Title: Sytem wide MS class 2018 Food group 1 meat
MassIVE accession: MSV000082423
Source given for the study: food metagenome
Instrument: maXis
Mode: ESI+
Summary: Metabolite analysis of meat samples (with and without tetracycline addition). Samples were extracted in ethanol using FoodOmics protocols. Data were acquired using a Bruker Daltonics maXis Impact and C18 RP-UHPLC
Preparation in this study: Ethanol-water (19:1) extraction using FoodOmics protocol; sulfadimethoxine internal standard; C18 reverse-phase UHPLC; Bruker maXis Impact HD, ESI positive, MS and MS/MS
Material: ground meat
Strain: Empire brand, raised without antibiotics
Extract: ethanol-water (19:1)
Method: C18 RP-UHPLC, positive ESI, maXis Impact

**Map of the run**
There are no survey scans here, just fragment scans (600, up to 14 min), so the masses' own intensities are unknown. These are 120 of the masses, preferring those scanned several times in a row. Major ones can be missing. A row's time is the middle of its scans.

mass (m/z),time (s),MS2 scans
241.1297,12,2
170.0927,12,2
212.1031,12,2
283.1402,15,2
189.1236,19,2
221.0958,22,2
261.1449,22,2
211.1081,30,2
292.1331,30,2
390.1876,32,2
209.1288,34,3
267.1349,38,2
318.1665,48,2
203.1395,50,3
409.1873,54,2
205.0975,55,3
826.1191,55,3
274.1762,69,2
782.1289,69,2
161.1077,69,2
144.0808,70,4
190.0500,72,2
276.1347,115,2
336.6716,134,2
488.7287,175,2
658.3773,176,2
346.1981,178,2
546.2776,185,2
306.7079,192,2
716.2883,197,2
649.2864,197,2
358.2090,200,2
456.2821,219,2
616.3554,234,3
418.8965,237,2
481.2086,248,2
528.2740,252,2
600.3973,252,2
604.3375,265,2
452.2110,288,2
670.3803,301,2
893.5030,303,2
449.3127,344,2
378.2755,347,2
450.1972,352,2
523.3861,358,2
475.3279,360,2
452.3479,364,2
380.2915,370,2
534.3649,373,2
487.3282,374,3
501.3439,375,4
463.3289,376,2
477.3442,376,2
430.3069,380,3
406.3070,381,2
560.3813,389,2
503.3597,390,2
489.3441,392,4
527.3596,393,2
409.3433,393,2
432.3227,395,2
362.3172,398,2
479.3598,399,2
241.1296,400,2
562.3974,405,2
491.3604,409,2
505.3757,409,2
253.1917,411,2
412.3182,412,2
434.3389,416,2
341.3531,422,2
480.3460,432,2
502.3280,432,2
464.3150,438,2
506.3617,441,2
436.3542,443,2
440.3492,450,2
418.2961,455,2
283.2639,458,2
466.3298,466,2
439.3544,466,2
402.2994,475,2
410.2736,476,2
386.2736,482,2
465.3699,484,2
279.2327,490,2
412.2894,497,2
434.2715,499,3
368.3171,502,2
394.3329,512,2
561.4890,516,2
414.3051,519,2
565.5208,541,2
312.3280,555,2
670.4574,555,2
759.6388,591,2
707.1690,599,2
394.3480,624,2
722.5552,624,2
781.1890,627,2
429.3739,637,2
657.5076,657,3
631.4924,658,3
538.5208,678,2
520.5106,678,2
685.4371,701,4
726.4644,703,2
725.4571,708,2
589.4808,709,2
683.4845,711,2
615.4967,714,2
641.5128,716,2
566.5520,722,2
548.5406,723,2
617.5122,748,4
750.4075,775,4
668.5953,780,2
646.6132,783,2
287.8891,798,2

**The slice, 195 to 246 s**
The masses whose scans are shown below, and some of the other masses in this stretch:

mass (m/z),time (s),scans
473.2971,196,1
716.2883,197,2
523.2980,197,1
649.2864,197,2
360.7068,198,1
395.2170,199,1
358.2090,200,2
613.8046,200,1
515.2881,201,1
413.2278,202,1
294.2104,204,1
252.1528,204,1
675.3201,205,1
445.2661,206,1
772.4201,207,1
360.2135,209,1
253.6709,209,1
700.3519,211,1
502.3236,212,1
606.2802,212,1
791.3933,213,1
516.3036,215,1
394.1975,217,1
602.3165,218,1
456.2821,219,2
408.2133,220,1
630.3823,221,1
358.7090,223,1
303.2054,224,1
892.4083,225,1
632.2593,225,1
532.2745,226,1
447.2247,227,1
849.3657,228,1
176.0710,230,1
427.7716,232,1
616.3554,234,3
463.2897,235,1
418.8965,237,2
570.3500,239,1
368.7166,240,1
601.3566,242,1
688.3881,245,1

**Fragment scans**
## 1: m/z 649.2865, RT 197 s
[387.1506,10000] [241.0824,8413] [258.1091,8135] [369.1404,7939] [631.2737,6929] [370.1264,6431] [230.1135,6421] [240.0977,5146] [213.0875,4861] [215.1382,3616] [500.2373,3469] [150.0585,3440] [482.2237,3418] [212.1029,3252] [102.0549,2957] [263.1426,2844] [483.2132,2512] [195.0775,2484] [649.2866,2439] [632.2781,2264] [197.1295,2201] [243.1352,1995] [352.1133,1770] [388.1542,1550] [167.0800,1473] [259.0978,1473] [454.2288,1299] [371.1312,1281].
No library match. Candidate ion formulas, none certain: C32H42N4NaO9+, score 0.18. Mass differences fit H2O to 631.2737. By mass alone: 102.0549 C4H8NO2+.

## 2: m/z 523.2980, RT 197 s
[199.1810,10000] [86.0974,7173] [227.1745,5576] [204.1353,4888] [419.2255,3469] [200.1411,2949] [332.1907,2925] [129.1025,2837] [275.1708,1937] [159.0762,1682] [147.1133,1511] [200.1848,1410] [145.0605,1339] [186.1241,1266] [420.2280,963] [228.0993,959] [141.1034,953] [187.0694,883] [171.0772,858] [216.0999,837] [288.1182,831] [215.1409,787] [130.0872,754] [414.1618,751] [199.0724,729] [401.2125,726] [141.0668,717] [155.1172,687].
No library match. No confident formula. By mass alone: 159.0762 C6H11N2O3+, 147.1133 C6H15N2O2+, 145.0605 C5H9N2O3+, 130.0872 C6H12NO2+, 129.1025 C6H13N2O+, 86.0974 C5H12N+.

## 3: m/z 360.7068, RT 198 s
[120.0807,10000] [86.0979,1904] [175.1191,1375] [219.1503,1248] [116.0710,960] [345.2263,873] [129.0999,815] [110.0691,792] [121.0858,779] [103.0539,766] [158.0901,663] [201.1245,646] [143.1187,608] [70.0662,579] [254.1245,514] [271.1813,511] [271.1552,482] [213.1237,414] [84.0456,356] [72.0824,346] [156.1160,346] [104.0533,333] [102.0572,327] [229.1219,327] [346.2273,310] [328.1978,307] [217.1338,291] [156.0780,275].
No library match. No confident formula. By mass alone: 143.1187 C7H15N2O+, 120.0807 C8H10N+, 116.0710 C5H10NO2+, 103.0539 C8H7+.

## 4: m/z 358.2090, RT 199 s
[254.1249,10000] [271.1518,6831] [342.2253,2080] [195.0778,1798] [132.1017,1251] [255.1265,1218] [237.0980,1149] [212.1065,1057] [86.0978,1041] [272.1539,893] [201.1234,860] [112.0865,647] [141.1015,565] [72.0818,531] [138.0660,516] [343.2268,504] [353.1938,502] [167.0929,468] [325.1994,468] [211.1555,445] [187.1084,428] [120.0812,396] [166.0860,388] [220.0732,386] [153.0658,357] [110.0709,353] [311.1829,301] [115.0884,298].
Ion formula probably C15H28N5O5+. The call may need more than this one scan.
Fragment ions:
72.0818 = C4H10N+
112.0865 = C5H10N3+
132.1017 = C6H14NO2+
138.0660 = C6H8N3O+
167.0929 = C7H11N4O+ loss of C8H17NO4
187.1084 = C8H15N2O3+ loss of C7H13N3O2
195.0778 = C9H11N2O3+ loss of C6H17N3O2
201.1234 = C9H17N2O3+ loss of C6H11N3O2
211.1555 = C10H19N4O+ loss of C5H9NO4
254.1249 = C10H16N5O3+ loss of C5H12O2

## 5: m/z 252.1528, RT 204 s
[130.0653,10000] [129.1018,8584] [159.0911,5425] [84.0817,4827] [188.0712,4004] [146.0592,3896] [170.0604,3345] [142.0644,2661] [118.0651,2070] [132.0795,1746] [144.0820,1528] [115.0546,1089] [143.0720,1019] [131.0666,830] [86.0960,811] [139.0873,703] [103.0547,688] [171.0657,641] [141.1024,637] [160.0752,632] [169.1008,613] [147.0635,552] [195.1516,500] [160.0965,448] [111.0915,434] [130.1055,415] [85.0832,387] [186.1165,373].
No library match. No confident formula. By mass alone: 118.0651 C8H8N+, 103.0547 C8H7+, 86.0960 C5H12N+, 84.0817 C5H10N+.

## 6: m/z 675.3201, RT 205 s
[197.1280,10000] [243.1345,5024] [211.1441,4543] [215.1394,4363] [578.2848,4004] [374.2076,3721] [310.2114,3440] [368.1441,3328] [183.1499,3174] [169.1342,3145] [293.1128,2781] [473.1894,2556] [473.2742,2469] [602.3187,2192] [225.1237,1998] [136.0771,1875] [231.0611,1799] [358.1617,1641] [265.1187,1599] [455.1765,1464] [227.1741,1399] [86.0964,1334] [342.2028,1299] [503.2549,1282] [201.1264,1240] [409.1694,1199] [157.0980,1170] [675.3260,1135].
C28H47N6O13+; most likely C28H46N6O13 as [M+H]+. No structure assigned. A better scan would help confirm this.
Fragment ions:
86.0964 = C5H12N+
157.0980 = C7H13N2O2+
169.1342 = C9H17N2O+
183.1499 = C10H19N2O+
201.1264 = C12H15N3+•
211.1441 = C11H19N2O2+
215.1394 = C10H19N2O3+
225.1237 = C11H17N2O3+
231.0611 = C8H11N2O6+
243.1345 = C11H19N2O4+
265.1187 = C13H17N2O4+
342.2028 = C16H28N3O5+
374.2076 = C20H28N3O4+
473.1894 = C19H29N4O10+
503.2549 = C18H39N4O12+ loss of C10H8N2O
602.3187 = C27H46N4O11+•
675.3260 = C28H47N6O13+ (precursor)

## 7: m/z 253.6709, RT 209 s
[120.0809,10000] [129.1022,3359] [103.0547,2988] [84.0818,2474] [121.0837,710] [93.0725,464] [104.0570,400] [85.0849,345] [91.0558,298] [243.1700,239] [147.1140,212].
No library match. No confident formula.

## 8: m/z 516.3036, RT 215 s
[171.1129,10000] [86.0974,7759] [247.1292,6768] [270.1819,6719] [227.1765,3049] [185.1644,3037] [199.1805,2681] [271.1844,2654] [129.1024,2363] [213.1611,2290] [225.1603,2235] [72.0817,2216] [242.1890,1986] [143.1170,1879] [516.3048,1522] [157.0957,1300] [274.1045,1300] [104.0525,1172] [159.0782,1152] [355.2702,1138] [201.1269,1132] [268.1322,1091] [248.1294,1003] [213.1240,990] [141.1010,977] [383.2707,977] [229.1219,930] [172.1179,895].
C23H42N5O8+; most likely C23H41N5O8 as [M+H]+. No structure assigned. A better scan would help confirm this.
Fragment ions:
72.0817 = C4H10N+
86.0974 = C5H12N+
129.1024 = C6H13N2O+
171.1129 = C8H15N2O2+
199.1805 = C11H23N2O+
201.1269 = C12H15N3+•
213.1240 = C10H17N2O3+
213.1611 = C11H21N2O2+
225.1603 = C12H21N2O2+
227.1765 = C12H23N2O2+
247.1292 = C10H19N2O5+
248.1294 = C14H18NO3+
270.1819 = C13H24N3O3+
274.1045 = C10H16N3O6+
355.2702 = C18H35N4O3+ loss of C5H7NO5
516.3048 = C23H42N5O8+ (precursor)

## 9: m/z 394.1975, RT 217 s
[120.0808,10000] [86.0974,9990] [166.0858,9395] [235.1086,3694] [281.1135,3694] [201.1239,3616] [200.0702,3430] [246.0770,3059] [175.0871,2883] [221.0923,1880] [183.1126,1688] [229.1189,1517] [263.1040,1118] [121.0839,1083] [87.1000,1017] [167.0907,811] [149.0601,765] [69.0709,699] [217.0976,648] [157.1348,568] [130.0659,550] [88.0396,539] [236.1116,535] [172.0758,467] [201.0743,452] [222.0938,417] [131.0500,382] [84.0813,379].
C19H28N3O6+; most likely C19H27N3O6 as [M+H]+. No structure assigned.
Fragment ions:
69.0709 = C5H9+
86.0974 = C5H12N+
88.0396 = C3H6NO2+
120.0808 = C8H10N+
130.0659 = C9H8N+
149.0601 = C9H9O2+
157.1348 = C8H17N2O+
166.0858 = C9H12NO2+
172.0758 = C11H10NO+
175.0871 = C10H11N2O+
183.1126 = C9H15N2O2+
200.0702 = C12H10NO2+ loss of C7H18N2O4
201.1239 = C9H17N2O3+ loss of C10H11NO3
217.0976 = C12H13N2O2+ loss of C7H15NO4
221.0923 = C11H13N2O3+ loss of C8H15NO3
229.1189 = C10H17N2O4+ loss of C9H11NO2
235.1086 = C12H15N2O3+ loss of C7H13NO3
246.0770 = C13H12NO4+ loss of C6H16N2O2
263.1040 = C13H15N2O4+ loss of C6H13NO2
281.1135 = C13H17N2O5+ loss of C6H11NO

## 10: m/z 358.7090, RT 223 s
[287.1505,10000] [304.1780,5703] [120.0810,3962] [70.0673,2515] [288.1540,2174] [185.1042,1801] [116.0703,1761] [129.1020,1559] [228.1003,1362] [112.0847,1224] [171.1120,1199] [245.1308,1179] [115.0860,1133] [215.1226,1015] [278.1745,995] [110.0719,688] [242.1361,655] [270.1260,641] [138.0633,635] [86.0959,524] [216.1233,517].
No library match. No confident formula. By mass alone: 120.0810 C8H10N+, 116.0703 C5H10NO2+, 86.0959 C5H12N+.

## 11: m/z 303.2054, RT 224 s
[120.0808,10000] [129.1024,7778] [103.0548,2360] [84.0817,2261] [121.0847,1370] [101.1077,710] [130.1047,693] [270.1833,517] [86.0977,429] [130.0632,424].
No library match. No confident formula. By mass alone: 120.0808 C8H10N+, 103.0548 C8H7+, 101.1077 C5H13N2+, 84.0817 C5H10N+.

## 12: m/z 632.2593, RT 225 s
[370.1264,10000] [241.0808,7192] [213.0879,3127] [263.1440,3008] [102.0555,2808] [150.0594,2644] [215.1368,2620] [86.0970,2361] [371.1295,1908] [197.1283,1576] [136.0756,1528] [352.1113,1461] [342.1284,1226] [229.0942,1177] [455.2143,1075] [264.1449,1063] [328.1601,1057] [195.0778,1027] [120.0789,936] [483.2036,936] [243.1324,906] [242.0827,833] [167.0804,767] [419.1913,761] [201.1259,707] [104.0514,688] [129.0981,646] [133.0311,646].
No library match. No confident formula. By mass alone: 102.0555 C4H8NO2+, 86.0970 C5H12N+.

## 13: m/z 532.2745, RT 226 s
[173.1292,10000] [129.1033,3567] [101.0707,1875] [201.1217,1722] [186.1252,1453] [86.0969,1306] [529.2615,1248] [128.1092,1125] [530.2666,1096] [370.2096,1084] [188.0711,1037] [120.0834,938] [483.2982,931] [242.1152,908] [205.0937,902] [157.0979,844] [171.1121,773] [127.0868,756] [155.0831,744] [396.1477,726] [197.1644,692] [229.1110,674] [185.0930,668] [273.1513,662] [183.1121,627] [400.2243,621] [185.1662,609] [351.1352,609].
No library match. No confident formula. By mass alone: 157.0979 C7H13N2O2+, 129.1033 C6H13N2O+, 127.0868 C6H11N2O+, 101.0707 C4H9N2O+, 86.0969 C5H12N+.

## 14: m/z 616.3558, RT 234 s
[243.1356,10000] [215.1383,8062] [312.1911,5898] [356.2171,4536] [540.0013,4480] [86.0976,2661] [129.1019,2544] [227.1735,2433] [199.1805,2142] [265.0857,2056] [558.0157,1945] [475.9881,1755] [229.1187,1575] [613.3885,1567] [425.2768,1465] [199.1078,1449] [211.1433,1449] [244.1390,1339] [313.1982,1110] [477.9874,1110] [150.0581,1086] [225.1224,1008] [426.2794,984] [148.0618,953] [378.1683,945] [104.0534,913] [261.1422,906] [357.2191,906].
Ion formula probably C28H50N5O10+.
Fragment ions:
86.0976 = C5H12N+
129.1019 = C6H13N2O+
199.1078 = C9H15N2O3+
199.1805 = C11H23N2O+
211.1433 = C9H17N5O+•
225.1224 = C9H15N5O2+•
229.1187 = C10H17N2O4+
243.1356 = C11H19N2O4+
265.0857 = C17H13O3+
312.1911 = C15H26N3O4+
313.1982 = C12H29N2O7+
356.2171 = C17H30N3O5+

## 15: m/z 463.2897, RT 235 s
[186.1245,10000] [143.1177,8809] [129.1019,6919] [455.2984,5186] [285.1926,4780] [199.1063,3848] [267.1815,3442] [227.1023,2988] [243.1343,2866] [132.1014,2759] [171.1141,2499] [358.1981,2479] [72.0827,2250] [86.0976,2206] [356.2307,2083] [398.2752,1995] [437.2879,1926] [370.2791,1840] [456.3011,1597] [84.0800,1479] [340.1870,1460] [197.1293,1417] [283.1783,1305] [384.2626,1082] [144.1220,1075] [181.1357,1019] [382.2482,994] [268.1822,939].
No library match. No confident formula.

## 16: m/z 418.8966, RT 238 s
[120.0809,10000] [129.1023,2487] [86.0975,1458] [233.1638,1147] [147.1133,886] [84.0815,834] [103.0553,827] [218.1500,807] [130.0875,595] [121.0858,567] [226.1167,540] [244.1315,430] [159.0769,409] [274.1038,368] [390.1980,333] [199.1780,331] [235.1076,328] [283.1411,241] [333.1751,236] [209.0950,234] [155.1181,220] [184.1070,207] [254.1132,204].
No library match. No confident formula. By mass alone: 147.1133 C6H15N2O2+, 120.0809 C8H10N+, 84.0815 C5H10N+.

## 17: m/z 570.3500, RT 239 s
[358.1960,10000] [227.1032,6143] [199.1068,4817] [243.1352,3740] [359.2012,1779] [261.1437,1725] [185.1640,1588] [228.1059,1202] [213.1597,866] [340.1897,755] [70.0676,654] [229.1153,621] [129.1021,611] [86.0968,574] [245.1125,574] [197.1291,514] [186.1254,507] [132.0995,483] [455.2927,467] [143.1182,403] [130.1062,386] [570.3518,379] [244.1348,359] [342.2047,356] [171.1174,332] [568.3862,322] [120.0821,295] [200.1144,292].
Composition C27H48N5O8+; not identified further.
Fragment ions:
86.0968 = C5H12N+
129.1021 = C6H13N2O+
143.1182 = C7H15N2O+
197.1291 = C10H17N2O2+
199.1068 = C7H13N5O2+•
213.1597 = C11H21N2O2+
227.1032 = C10H15N2O4+
229.1153 = C5H17N4O6+
243.1352 = C11H19N2O4+
570.3518 = C27H48N5O8+ (precursor)

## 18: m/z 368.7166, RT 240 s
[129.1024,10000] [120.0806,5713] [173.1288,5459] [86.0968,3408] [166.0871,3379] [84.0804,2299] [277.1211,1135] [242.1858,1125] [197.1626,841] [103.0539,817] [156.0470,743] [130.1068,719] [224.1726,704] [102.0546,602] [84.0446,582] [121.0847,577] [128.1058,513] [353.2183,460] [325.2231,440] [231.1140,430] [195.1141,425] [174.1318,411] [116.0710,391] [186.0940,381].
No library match. No confident formula. By mass alone: 166.0871 C9H12NO2+, 129.1024 C6H13N2O+, 120.0806 C8H10N+, 103.0539 C8H7+, 102.0546 C4H8NO2+, 86.0968 C5H12N+, 84.0804 C5H10N+, 84.0446 C4H6NO+.

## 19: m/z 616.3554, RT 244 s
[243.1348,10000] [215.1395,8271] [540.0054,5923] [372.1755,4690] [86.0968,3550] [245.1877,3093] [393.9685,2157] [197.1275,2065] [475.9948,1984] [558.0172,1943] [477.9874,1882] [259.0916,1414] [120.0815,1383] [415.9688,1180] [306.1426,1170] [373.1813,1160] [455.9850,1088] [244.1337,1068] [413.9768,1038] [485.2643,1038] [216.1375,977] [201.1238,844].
C28H50N5O10+; most likely C28H49N5O10 as [M+H]+. No structure assigned.
Fragment ions:
86.0968 = C5H12N+
120.0815 = C8H10N+
197.1275 = C8H15N5O+•
201.1238 = C9H17N2O3+
215.1395 = C10H19N2O3+
243.1348 = C11H19N2O4+
244.1337 = C15H18NO2+
245.1877 = C12H25N2O3+

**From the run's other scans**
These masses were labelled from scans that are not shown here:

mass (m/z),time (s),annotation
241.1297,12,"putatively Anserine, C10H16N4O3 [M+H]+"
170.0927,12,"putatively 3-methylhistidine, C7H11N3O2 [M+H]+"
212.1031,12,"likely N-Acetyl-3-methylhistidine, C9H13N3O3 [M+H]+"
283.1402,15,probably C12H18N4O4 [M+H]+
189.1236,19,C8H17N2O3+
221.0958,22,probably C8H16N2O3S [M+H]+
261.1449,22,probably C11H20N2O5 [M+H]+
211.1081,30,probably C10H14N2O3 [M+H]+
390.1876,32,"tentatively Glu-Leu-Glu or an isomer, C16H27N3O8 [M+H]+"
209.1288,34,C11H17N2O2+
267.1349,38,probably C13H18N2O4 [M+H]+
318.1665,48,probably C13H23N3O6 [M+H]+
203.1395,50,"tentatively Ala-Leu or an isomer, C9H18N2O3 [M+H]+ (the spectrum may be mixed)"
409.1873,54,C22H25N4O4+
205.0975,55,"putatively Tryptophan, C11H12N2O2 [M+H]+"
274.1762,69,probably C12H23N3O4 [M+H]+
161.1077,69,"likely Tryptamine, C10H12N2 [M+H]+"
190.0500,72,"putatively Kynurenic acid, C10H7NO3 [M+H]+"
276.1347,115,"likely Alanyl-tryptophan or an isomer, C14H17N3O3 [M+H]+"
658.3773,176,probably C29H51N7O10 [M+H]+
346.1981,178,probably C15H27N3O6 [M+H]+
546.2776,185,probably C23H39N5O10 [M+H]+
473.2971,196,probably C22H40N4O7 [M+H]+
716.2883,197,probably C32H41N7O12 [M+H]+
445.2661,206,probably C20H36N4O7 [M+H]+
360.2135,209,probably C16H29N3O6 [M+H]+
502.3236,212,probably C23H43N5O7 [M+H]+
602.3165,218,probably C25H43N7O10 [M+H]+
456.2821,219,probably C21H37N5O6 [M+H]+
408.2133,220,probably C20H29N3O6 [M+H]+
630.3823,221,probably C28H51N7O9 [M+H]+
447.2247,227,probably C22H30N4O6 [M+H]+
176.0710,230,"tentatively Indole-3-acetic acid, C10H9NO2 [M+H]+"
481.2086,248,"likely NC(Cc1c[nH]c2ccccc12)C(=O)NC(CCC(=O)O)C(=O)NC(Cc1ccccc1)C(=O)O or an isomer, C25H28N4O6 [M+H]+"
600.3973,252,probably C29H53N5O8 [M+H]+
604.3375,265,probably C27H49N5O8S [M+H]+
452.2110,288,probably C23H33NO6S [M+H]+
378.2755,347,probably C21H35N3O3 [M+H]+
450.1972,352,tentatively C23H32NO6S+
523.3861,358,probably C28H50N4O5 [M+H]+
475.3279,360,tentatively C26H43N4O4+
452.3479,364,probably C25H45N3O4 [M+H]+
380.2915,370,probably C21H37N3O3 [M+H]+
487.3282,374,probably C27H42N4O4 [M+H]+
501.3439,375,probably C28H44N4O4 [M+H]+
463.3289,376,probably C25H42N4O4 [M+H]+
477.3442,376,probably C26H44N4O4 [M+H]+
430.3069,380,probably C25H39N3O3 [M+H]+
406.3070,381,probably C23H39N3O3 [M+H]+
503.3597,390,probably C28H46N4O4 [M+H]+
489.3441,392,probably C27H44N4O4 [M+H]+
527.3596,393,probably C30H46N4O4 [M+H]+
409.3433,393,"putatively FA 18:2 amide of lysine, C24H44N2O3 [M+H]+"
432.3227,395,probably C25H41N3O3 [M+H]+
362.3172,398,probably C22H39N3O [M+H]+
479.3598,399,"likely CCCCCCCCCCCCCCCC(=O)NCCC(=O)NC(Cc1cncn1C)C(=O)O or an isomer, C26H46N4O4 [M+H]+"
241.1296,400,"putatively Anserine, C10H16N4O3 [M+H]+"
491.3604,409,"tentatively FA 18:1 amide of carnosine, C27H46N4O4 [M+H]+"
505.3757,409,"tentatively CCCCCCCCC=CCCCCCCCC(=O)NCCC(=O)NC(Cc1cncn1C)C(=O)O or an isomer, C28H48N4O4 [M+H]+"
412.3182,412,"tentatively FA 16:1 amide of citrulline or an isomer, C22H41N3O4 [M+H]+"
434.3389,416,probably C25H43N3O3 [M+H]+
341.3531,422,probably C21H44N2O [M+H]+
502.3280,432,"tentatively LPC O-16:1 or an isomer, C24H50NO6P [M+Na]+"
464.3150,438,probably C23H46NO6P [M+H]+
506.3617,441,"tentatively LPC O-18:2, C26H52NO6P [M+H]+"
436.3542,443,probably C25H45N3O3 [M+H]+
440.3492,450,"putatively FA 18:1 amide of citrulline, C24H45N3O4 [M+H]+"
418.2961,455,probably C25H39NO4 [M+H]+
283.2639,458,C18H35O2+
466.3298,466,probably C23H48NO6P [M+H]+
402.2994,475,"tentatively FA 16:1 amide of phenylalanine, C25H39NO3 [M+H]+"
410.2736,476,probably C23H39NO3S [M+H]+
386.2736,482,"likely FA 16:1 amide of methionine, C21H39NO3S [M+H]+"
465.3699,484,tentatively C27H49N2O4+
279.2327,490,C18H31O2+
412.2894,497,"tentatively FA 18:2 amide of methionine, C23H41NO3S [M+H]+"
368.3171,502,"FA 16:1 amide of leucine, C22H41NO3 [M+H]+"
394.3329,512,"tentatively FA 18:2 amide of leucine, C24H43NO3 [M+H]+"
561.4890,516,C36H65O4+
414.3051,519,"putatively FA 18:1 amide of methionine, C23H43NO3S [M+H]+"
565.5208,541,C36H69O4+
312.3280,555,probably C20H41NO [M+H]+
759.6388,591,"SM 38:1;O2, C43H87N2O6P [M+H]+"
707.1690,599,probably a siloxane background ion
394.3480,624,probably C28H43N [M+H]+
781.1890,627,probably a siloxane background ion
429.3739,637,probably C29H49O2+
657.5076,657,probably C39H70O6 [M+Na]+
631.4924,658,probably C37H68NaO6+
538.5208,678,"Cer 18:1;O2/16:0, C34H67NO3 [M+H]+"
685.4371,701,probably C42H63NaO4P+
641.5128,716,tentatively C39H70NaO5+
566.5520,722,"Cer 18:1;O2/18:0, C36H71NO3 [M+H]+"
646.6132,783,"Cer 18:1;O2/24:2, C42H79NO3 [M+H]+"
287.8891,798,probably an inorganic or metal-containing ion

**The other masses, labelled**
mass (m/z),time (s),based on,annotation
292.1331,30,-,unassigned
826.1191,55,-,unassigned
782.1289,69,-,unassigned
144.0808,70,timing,probably [M+H-NH3]+ of the molecule that gives 161.1077 (likely Tryptamine)
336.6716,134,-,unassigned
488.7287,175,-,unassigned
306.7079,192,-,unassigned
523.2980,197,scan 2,unassigned
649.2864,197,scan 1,unassigned
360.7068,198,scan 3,unassigned
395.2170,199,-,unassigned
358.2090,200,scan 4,tentatively C15H28N5O5+
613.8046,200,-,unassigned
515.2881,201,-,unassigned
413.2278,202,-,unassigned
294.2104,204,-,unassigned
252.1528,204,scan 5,unassigned
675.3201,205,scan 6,probably C28H46N6O13 [M+H]+
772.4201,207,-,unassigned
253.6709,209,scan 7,unassigned
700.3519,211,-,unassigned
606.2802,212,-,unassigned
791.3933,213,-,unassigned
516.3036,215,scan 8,probably C23H41N5O8 [M+H]+
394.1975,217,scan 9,probably C19H27N3O6 [M+H]+
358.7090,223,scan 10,unassigned
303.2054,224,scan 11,unassigned
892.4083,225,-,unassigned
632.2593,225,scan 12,unassigned
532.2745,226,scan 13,unassigned
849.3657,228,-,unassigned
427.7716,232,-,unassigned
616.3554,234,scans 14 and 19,probably C28H49N5O10 [M+H]+
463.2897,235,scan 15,unassigned
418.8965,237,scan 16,unassigned
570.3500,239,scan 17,C27H48N5O8+
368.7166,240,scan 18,unassigned
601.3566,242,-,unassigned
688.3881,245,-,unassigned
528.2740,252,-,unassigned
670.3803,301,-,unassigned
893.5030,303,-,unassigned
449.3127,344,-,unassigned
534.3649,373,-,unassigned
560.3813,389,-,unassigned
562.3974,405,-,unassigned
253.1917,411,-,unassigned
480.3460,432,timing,probably [M+H]+ of the molecule that gives 502.3280 (tentatively LPC O-16:1 or an isomer)
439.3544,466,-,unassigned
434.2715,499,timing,probably [M+Na]+ of the molecule that gives 412.2894 (tentatively FA 18:2 amide of methionine)
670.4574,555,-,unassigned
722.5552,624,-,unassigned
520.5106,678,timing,probably [M+H-H2O]+ of the molecule that gives 538.5208 (Cer 18:1;O2/16:0)
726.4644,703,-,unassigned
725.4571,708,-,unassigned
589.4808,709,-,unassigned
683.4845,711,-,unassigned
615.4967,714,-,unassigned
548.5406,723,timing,probably [M+H-H2O]+ of the molecule that gives 566.5520 (Cer 18:1;O2/18:0)
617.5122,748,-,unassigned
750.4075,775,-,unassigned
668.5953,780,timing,probably [M+Na]+ of the molecule that gives 646.6132 (Cer 18:1;O2/24:2)

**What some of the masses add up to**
- At 69 s, 2 masses probably come from one molecule, likely Tryptamine (C10H12N2): 161.1077 [M+H]+ and 144.0808 [M+H-NH3]+.
- At 432 s, 2 masses probably come from one molecule, tentatively LPC O-16:1 or an isomer (C24H50NO6P): 502.3280 [M+Na]+ and 480.3460 [M+H]+.
- At 497 s, 2 masses probably come from one molecule, tentatively FA 18:2 amide of methionine (C23H41NO3S): 412.2894 [M+H]+ and 434.2715 [M+Na]+.
- At 678 s, 2 masses probably come from one molecule, Cer 18:1;O2/16:0 (C34H67NO3): 538.5208 [M+H]+ and 520.5106 [M+H-H2O]+.
- At 722 s, 2 masses probably come from one molecule, Cer 18:1;O2/18:0 (C36H71NO3): 566.5520 [M+H]+ and 548.5406 [M+H-H2O]+.
- At 783 s, 2 masses probably come from one molecule, Cer 18:1;O2/24:2 (C42H79NO3): 646.6132 [M+H]+ and 668.5953 [M+Na]+.